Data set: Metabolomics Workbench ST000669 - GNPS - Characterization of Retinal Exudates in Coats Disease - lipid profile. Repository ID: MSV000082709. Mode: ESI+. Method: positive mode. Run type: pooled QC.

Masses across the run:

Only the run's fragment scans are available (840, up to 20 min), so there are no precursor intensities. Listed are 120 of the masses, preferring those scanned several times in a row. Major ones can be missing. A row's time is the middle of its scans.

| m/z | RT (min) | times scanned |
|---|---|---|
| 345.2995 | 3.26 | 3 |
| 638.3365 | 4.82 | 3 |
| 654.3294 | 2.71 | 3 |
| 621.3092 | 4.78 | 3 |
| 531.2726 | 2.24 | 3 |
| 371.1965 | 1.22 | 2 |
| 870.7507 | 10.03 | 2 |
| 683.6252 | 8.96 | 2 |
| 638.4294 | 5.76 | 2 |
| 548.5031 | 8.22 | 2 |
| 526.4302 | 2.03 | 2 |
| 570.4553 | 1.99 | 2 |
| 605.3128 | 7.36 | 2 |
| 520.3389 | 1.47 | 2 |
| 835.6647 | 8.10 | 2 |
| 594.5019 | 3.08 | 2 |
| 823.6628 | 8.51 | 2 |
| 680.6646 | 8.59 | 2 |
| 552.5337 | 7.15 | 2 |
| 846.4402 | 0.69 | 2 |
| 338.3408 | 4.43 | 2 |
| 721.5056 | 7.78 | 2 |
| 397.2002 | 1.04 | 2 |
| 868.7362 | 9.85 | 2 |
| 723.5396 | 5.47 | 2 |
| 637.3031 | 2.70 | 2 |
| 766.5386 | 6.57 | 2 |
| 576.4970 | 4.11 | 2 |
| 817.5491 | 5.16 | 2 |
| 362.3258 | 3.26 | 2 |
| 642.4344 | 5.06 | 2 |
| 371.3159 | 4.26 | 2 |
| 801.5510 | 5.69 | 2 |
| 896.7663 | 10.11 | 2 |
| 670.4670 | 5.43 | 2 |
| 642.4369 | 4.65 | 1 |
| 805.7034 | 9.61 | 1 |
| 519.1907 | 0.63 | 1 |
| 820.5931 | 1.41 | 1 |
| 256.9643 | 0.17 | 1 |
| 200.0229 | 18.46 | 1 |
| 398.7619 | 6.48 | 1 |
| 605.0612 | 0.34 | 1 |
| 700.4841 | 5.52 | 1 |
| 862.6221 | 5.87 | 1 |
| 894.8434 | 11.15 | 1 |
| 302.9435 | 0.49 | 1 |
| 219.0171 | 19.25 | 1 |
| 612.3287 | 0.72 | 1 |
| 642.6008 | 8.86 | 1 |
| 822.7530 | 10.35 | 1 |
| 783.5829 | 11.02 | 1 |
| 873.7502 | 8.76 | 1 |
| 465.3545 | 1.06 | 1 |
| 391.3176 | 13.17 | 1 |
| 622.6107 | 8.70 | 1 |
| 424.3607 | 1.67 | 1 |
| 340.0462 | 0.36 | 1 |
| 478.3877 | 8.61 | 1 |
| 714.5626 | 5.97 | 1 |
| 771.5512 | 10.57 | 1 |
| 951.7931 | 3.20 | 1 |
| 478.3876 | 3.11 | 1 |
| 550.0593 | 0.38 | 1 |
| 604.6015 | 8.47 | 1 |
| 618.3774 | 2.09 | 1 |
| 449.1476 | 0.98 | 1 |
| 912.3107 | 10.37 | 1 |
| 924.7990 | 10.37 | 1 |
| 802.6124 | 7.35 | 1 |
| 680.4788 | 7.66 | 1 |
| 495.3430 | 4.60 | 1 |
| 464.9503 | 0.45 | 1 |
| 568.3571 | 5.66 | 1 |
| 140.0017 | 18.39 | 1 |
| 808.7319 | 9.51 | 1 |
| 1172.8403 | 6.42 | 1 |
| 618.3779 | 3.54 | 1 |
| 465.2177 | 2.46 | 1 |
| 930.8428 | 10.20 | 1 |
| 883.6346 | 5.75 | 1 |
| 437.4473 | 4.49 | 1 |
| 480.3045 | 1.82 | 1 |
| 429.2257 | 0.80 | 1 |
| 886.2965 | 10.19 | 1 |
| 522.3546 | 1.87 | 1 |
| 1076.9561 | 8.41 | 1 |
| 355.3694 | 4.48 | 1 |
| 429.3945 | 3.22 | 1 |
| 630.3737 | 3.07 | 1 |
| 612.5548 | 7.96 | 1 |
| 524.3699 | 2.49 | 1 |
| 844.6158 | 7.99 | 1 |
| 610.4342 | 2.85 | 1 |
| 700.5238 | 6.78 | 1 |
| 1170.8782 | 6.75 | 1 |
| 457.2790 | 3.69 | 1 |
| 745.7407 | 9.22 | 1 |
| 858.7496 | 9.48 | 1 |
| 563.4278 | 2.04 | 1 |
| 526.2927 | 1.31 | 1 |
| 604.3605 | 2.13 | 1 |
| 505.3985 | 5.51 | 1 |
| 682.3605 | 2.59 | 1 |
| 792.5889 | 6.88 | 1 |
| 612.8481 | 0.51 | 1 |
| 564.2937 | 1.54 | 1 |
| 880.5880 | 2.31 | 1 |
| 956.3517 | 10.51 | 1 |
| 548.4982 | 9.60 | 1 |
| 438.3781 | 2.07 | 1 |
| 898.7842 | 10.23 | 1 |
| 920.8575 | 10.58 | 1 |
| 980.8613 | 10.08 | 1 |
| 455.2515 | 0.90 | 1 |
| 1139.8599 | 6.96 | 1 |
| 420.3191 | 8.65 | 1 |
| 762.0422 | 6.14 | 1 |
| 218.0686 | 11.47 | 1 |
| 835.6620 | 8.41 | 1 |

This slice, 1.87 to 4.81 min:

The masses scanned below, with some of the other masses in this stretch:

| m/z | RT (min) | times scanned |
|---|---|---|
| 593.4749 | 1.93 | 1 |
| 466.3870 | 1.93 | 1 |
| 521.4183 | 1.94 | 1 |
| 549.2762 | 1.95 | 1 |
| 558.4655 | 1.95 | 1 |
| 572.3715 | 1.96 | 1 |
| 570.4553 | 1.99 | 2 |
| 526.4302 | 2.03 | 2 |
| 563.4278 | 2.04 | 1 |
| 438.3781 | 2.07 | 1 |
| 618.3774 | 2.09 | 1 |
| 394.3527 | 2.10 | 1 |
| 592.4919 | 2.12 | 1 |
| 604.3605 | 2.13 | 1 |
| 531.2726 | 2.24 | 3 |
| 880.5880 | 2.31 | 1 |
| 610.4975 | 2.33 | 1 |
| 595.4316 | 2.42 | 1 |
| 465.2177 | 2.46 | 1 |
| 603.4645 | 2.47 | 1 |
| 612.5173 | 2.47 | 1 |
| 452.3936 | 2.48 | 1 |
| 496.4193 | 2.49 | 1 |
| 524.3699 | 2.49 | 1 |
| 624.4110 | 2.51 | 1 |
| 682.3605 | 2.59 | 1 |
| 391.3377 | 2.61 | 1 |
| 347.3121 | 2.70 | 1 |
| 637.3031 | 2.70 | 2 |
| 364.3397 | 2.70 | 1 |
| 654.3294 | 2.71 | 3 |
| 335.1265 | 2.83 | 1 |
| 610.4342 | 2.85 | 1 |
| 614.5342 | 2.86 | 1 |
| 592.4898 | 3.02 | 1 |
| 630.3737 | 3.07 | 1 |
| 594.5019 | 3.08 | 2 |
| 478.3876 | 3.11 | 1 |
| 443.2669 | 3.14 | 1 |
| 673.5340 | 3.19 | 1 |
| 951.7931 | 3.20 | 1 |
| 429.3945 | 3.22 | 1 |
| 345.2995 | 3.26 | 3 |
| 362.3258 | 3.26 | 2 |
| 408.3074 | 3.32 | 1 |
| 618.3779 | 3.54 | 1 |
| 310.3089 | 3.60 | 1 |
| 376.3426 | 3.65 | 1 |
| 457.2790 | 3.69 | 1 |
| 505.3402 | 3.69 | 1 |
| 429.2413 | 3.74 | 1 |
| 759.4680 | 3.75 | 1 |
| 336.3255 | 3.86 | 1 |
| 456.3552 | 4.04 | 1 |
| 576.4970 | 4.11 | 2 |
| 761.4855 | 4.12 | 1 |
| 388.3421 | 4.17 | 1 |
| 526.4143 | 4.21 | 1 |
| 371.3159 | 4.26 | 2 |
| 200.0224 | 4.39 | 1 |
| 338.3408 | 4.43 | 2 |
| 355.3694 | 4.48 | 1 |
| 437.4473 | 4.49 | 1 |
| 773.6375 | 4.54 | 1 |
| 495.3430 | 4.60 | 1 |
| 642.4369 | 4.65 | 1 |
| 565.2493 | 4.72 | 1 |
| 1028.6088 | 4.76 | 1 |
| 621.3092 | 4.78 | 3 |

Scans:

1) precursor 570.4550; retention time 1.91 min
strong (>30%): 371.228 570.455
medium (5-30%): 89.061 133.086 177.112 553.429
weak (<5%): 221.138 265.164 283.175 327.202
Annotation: C29H64NO9+; most likely C29H60O9 as [M+NH4]+. No structure assigned. Confidence 0.96. Class: Organooxygen compounds.
Chance of each structure for C29H60O9 [M+NH4]+:
0.23 CCCCCCCCCCCC(C)OCCOCCOCCOCCOCCOCCOCCOCCO
0.06 CCCCCCCCCCCCCOCCOCCOCCOCCOCCOCCOCCOCCO
0.03 CCCCCCC(CCCCCC)OCCOCCOCCOCCOCCOCCOCCOCCO (in silico)
0.68 not listed

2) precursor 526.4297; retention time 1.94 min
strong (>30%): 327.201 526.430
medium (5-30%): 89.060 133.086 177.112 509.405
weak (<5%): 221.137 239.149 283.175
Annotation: C27H60NO8+; most likely C27H56O8 as [M+NH4]+. No structure assigned. Confidence 0.92. Class: Organooxygen compounds.

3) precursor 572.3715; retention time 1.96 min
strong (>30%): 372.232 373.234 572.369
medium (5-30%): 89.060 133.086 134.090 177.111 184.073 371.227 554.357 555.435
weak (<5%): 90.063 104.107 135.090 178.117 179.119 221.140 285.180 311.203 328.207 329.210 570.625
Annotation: Peaks explained: 373.234 C16H38O7P+, 372.232 C19H35NO4P+, 184.073 C5H15NO4P+. Lipid: LPC 22:4 (C30H54NO7P, [M+H]+).

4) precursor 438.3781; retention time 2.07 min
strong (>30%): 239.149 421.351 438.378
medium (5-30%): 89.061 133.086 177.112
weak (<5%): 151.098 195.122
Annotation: C23H52NO6+; most likely C23H48O6 as [M+NH4]+. No structure assigned. Confidence 0.98. Class: Organooxygen compounds.
Chance of each structure for C23H48O6 [M+NH4]+:
0.20 2-[2-[2-[2-(2-tridecoxyethoxy)ethoxy]ethoxy]ethoxy]ethanol, CCCCCCCCCCCCCOCCOCCOCCOCCOCCO
0.08 CCCCCCCCCCCC(C)OCCOCCOCCOCCOCCO (in silico)
0.03 CC(C)CC(C)CCCC(C)CCOCCOCCOCCOCCOCCO
0.69 not listed

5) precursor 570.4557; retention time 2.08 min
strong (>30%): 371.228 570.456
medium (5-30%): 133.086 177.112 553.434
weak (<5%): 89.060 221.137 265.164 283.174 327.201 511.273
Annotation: C29H64NO9+; most likely C29H60O9 as [M+NH4]+. No structure assigned. Confidence 0.96. Class: Organooxygen compounds.
Chance of each structure for C29H60O9 [M+NH4]+:
0.23 CCCCCCCCCCCC(C)OCCOCCOCCOCCOCCOCCOCCOCCO
0.06 CCCCCCCCCCCCCOCCOCCOCCOCCOCCOCCOCCOCCO
0.03 CCCCCCC(CCCCCC)OCCOCCOCCOCCOCCOCCOCCOCCO (in silico)
0.68 not listed

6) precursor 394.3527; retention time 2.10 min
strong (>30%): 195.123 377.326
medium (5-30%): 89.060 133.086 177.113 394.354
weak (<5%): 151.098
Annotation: Fragment formulas: 377.326 C21H45O5+, 195.123 C8H19O5+. C21H48NO5+; most likely C21H44O5 as [M+NH4]+. No structure assigned. Confidence 0.95. Class: Organooxygen compounds.
Chance of each structure for C21H44O5 [M+NH4]+:
0.26 2-[2-[2-(2-tridecoxyethoxy)ethoxy]ethoxy]ethanol, CCCCCCCCCCCCCOCCOCCOCCOCCO
0.03 2-[2-[2-[2-(11-methyldodecoxy)ethoxy]ethoxy]ethoxy]ethanol, CC(C)CCCCCCCCCCOCCOCCOCCOCCO
0.71 not listed

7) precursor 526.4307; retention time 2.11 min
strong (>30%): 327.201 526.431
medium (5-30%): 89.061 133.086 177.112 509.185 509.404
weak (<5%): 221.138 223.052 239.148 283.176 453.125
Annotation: Fragment formulas: 509.404 C27H57O8+, 327.201 C14H31O8+, 283.176 C12H27O7+. C27H60NO8+; most likely C27H56O8 as [M+NH4]+. No structure assigned. Confidence 0.92. Class: Organooxygen compounds.

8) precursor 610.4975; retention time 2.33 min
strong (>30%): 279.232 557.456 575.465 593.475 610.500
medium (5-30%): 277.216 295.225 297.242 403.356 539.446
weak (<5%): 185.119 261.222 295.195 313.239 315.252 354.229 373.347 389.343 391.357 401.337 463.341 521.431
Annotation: C36H68NO6+; most likely C36H64O6 as [M+NH4]+. No structure assigned. Confidence 0.99.

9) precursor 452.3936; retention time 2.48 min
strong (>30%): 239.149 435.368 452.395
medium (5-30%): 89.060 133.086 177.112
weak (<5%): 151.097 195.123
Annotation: C24H54NO6+; most likely C24H50O6 as [M+NH4]+. No structure assigned. Confidence 0.98. Class: Organooxygen compounds.
Chance of each structure for C24H50O6 [M+NH4]+:
0.43 CCCCCCCCCCCCCCOCCOCCOCCOCCOCCO
0.05 CCCCCCCCCCCCC(C)OCCOCCOCCOCCOCCO (in silico)
0.52 not listed

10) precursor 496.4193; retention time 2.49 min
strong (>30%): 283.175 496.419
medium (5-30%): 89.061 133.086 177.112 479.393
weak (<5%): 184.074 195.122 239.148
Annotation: Assigned ions: 479.393 C26H55O7+, 283.175 C12H27O7+. C26H58NO7+; most likely C26H54O7 as [M+NH4]+. No structure assigned. Confidence 0.99. Class: Organooxygen compounds.

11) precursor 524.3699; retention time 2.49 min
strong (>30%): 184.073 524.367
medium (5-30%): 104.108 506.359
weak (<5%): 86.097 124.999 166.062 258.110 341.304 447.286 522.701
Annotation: Lipid: LPC 18:0 (C26H54NO7P, [M+H]+). Branching and the place of the chain on the backbone are not determined.

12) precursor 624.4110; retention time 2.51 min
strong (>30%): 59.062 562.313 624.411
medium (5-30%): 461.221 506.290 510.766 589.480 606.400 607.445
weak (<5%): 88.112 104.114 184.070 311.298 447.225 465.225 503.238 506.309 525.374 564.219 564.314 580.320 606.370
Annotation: Precursor loses H2O to 606.400. Low-mass fragments fit 88.112 C5H14N+.

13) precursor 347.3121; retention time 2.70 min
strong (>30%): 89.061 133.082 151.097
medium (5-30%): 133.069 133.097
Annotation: [M+H]+ of C20H42O4; a weak lead is 2-[2-(2-tetradecoxyethoxy)ethoxy]ethanol, CCCCCCCCCCCCCCOCCOCCOCCO or something close to it.

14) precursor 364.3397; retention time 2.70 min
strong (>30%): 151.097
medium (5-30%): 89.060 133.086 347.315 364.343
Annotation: Appears at about the same time as scan 13, and the two masses fit one molecule, C20H42O4, as [M+H]+ there and [M+NH4]+ here. Likely 2-[2-(2-tetradecoxyethoxy)ethoxy]ethanol, CCCCCCCCCCCCCCOCCOCCOCCO or a close isomer (C20H42O4, [M+NH4]+). Confidence 0.72. Class: Organooxygen compounds.

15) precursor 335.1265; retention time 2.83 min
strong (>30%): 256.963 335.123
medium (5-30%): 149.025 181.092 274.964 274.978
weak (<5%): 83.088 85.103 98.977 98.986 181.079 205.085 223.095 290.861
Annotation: Best ion formula, uncertain: C19H20NaO4+.

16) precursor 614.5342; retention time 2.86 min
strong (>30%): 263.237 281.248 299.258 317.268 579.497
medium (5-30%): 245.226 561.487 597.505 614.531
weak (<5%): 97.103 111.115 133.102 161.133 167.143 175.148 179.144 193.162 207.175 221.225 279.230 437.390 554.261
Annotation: Assigned product ions: 597.505 C36H69O6+, 579.497 C36H67O5+, 317.268 C18H37O4+, 299.258 C18H35O3+, 281.248 C18H33O2+, 263.237 C18H31O+. C36H72NO6+; most likely C36H68O6 as [M+NH4]+. No structure assigned. Confidence 0.91.

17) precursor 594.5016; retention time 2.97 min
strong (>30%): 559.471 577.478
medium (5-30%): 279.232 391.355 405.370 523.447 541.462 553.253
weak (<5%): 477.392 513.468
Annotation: Assigned ions: 577.478 C36H65O5+, 559.471 C36H63O4+, 541.462 C36H61O3+, 523.447 C36H59O2+. C36H68NO5+; most likely C36H64O5 as [M+NH4]+. No structure assigned. Confidence 0.87.

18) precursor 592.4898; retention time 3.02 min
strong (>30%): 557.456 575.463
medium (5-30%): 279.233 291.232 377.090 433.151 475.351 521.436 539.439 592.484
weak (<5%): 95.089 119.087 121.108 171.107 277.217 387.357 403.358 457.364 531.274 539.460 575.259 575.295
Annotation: C36H66NO5+; most likely C36H62O5 as [M+NH4]+. No structure assigned. Confidence 0.76.

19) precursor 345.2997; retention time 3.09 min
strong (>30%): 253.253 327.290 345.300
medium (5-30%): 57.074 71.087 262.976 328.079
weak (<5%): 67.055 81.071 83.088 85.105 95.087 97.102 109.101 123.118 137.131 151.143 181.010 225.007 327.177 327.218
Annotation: Composition C20H41O4+; not identified further. Another ion of the same compound would help confirm this. Confidence 0.93.

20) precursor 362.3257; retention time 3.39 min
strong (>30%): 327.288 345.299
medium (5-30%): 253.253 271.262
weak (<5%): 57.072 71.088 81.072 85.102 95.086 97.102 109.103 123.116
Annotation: Likely the lipid MG 17:0 (C20H40O4, [M+NH4]+). Confidence 0.83.

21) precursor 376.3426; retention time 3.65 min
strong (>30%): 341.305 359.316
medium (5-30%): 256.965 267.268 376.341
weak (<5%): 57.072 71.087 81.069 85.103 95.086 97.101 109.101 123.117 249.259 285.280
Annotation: Peaks explained: 359.316 C21H43O4+, 341.305 C21H41O3+, 267.268 C18H35O+. C21H46NO4+; most likely C21H42O4 as [M+NH4]+. No structure assigned. Confidence 1.00. Class: Glycerolipids.

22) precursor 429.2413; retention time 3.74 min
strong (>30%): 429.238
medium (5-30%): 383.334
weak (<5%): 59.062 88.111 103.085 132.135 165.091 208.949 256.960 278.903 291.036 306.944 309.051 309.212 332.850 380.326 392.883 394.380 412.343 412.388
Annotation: Low-mass fragments fit 103.085 C4H11N2O+, 88.111 C5H14N+.

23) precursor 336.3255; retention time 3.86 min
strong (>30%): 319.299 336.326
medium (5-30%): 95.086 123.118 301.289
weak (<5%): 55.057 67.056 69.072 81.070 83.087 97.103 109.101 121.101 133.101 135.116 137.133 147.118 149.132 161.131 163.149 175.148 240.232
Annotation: Peaks explained: 319.299 C22H39O+, 301.289 C22H37+. Composition C22H42NO+; not identified further. Confidence 0.99.

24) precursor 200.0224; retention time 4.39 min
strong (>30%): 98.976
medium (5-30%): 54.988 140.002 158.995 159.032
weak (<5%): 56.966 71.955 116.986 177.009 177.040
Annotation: Probably not a sample metabolite as such: calcium adduct ion, CaC6H10NO4+. Confidence 0.80.

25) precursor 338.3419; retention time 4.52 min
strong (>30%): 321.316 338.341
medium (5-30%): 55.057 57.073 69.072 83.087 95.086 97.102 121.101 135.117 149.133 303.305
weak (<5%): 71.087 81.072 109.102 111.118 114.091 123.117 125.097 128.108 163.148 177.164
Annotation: Assigned ions: 321.316 C22H41O+, 303.305 C22H39+. Composition C22H44NO+; not identified further. Confidence 1.00. Class: Fatty Acyls.

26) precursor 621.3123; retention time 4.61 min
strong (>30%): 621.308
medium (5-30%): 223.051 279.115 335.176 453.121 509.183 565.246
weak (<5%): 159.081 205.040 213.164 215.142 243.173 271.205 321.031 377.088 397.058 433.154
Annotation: C33H51O7P2+; most likely C33H50O7P2 as [M+H]+. No structure assigned. Confidence 0.95. Class: Benzene and substituted derivatives.

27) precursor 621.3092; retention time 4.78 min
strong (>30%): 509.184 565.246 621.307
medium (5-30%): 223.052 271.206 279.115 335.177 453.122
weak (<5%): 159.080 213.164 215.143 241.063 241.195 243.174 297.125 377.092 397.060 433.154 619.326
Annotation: C33H51O7P2+; most likely C33H50O7P2 as [M+H]+. No structure assigned. Confidence 0.95. Class: Benzene and substituted derivatives.

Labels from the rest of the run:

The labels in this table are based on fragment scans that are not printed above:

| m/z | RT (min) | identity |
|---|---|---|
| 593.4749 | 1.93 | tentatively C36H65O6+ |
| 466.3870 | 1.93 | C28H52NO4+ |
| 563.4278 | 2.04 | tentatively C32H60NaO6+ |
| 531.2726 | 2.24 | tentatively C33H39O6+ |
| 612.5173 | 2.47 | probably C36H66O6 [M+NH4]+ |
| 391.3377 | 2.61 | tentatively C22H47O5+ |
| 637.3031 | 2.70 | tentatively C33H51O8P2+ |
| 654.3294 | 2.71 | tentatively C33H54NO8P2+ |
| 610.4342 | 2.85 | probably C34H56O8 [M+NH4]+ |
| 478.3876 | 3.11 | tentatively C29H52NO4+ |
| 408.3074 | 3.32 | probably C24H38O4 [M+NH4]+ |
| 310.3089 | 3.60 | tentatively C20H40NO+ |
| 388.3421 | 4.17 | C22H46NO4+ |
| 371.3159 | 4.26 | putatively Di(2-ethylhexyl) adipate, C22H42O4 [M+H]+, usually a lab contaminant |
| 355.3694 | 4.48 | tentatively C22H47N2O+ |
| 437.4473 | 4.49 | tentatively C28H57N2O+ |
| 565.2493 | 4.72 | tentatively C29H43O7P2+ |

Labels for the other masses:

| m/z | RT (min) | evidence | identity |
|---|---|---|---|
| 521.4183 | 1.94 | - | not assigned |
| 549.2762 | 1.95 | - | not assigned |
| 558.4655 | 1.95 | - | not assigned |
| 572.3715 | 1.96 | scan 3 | LPC 22:4, C30H54NO7P [M+H]+ |
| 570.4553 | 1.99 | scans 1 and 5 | probably C29H60O9 [M+NH4]+ |
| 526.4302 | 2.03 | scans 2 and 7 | probably C27H56O8 [M+NH4]+ |
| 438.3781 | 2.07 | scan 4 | probably C23H48O6 [M+NH4]+ |
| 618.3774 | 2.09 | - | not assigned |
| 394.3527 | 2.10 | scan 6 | probably C21H44O5 [M+NH4]+ |
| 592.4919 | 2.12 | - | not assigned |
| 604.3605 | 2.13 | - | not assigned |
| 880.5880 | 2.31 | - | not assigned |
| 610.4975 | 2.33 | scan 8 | probably C36H64O6 [M+NH4]+ |
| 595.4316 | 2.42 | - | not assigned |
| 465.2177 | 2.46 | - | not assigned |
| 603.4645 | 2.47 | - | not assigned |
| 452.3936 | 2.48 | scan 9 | probably C24H50O6 [M+NH4]+, in a PEG-type series, so probably a contaminant |
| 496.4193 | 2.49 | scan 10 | probably C26H54O7 [M+NH4]+, in a PEG-type series, so probably a contaminant |
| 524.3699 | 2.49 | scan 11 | LPC 18:0, C26H54NO7P [M+H]+ |
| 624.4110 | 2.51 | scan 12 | not assigned |
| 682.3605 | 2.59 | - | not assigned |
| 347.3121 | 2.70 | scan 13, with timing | probably [M+H]+ of the molecule that gives 364.3397 (likely 2-[2-(2-tetradecoxyethoxy)ethoxy]ethanol or an isomer), usually a lab contaminant |
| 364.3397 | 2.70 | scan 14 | likely 2-[2-(2-tetradecoxyethoxy)ethoxy]ethanol or an isomer, C20H42O4 [M+NH4]+, usually a lab contaminant |
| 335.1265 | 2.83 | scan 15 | tentatively C19H20NaO4+ |
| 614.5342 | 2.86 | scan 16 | probably C36H68O6 [M+NH4]+ |
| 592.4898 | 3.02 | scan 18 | probably C36H62O5 [M+NH4]+ |
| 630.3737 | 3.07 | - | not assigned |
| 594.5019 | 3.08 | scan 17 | probably C36H64O5 [M+NH4]+ |
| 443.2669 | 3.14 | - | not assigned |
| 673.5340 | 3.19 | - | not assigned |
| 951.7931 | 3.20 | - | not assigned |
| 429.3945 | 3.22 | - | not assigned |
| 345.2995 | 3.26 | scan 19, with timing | probably [M+H]+ of the molecule that gives 362.3258 (likely MG 17:0) |
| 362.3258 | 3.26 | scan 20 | likely MG 17:0, C20H40O4 [M+NH4]+ |
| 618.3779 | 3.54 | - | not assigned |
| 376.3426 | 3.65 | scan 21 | probably C21H42O4 [M+NH4]+ |
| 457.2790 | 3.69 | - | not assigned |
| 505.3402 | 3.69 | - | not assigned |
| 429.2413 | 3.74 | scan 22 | not assigned |
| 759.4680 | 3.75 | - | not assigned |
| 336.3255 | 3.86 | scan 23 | C22H42NO+ |
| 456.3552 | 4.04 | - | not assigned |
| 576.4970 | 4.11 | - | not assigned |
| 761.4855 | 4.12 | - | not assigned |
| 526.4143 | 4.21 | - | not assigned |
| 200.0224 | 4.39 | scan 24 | probably a calcium adduct ion |
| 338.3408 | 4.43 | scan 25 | C22H44NO+ |
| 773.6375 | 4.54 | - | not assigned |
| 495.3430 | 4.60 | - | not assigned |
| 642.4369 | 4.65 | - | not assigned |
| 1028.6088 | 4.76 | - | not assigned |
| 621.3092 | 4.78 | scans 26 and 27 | probably C33H50O7P2 [M+H]+ |

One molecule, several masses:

- At 2.70 min, 2 masses probably come from one molecule, likely 2-[2-(2-tetradecoxyethoxy)ethoxy]ethanol or an isomer (C20H42O4), usually a lab contaminant: 364.3397 [M+NH4]+ and 347.3121 [M+H]+.
- At 3.26 min, 2 masses probably come from one molecule, likely MG 17:0 (C20H40O4): 362.3258 [M+NH4]+ and 345.2995 [M+H]+.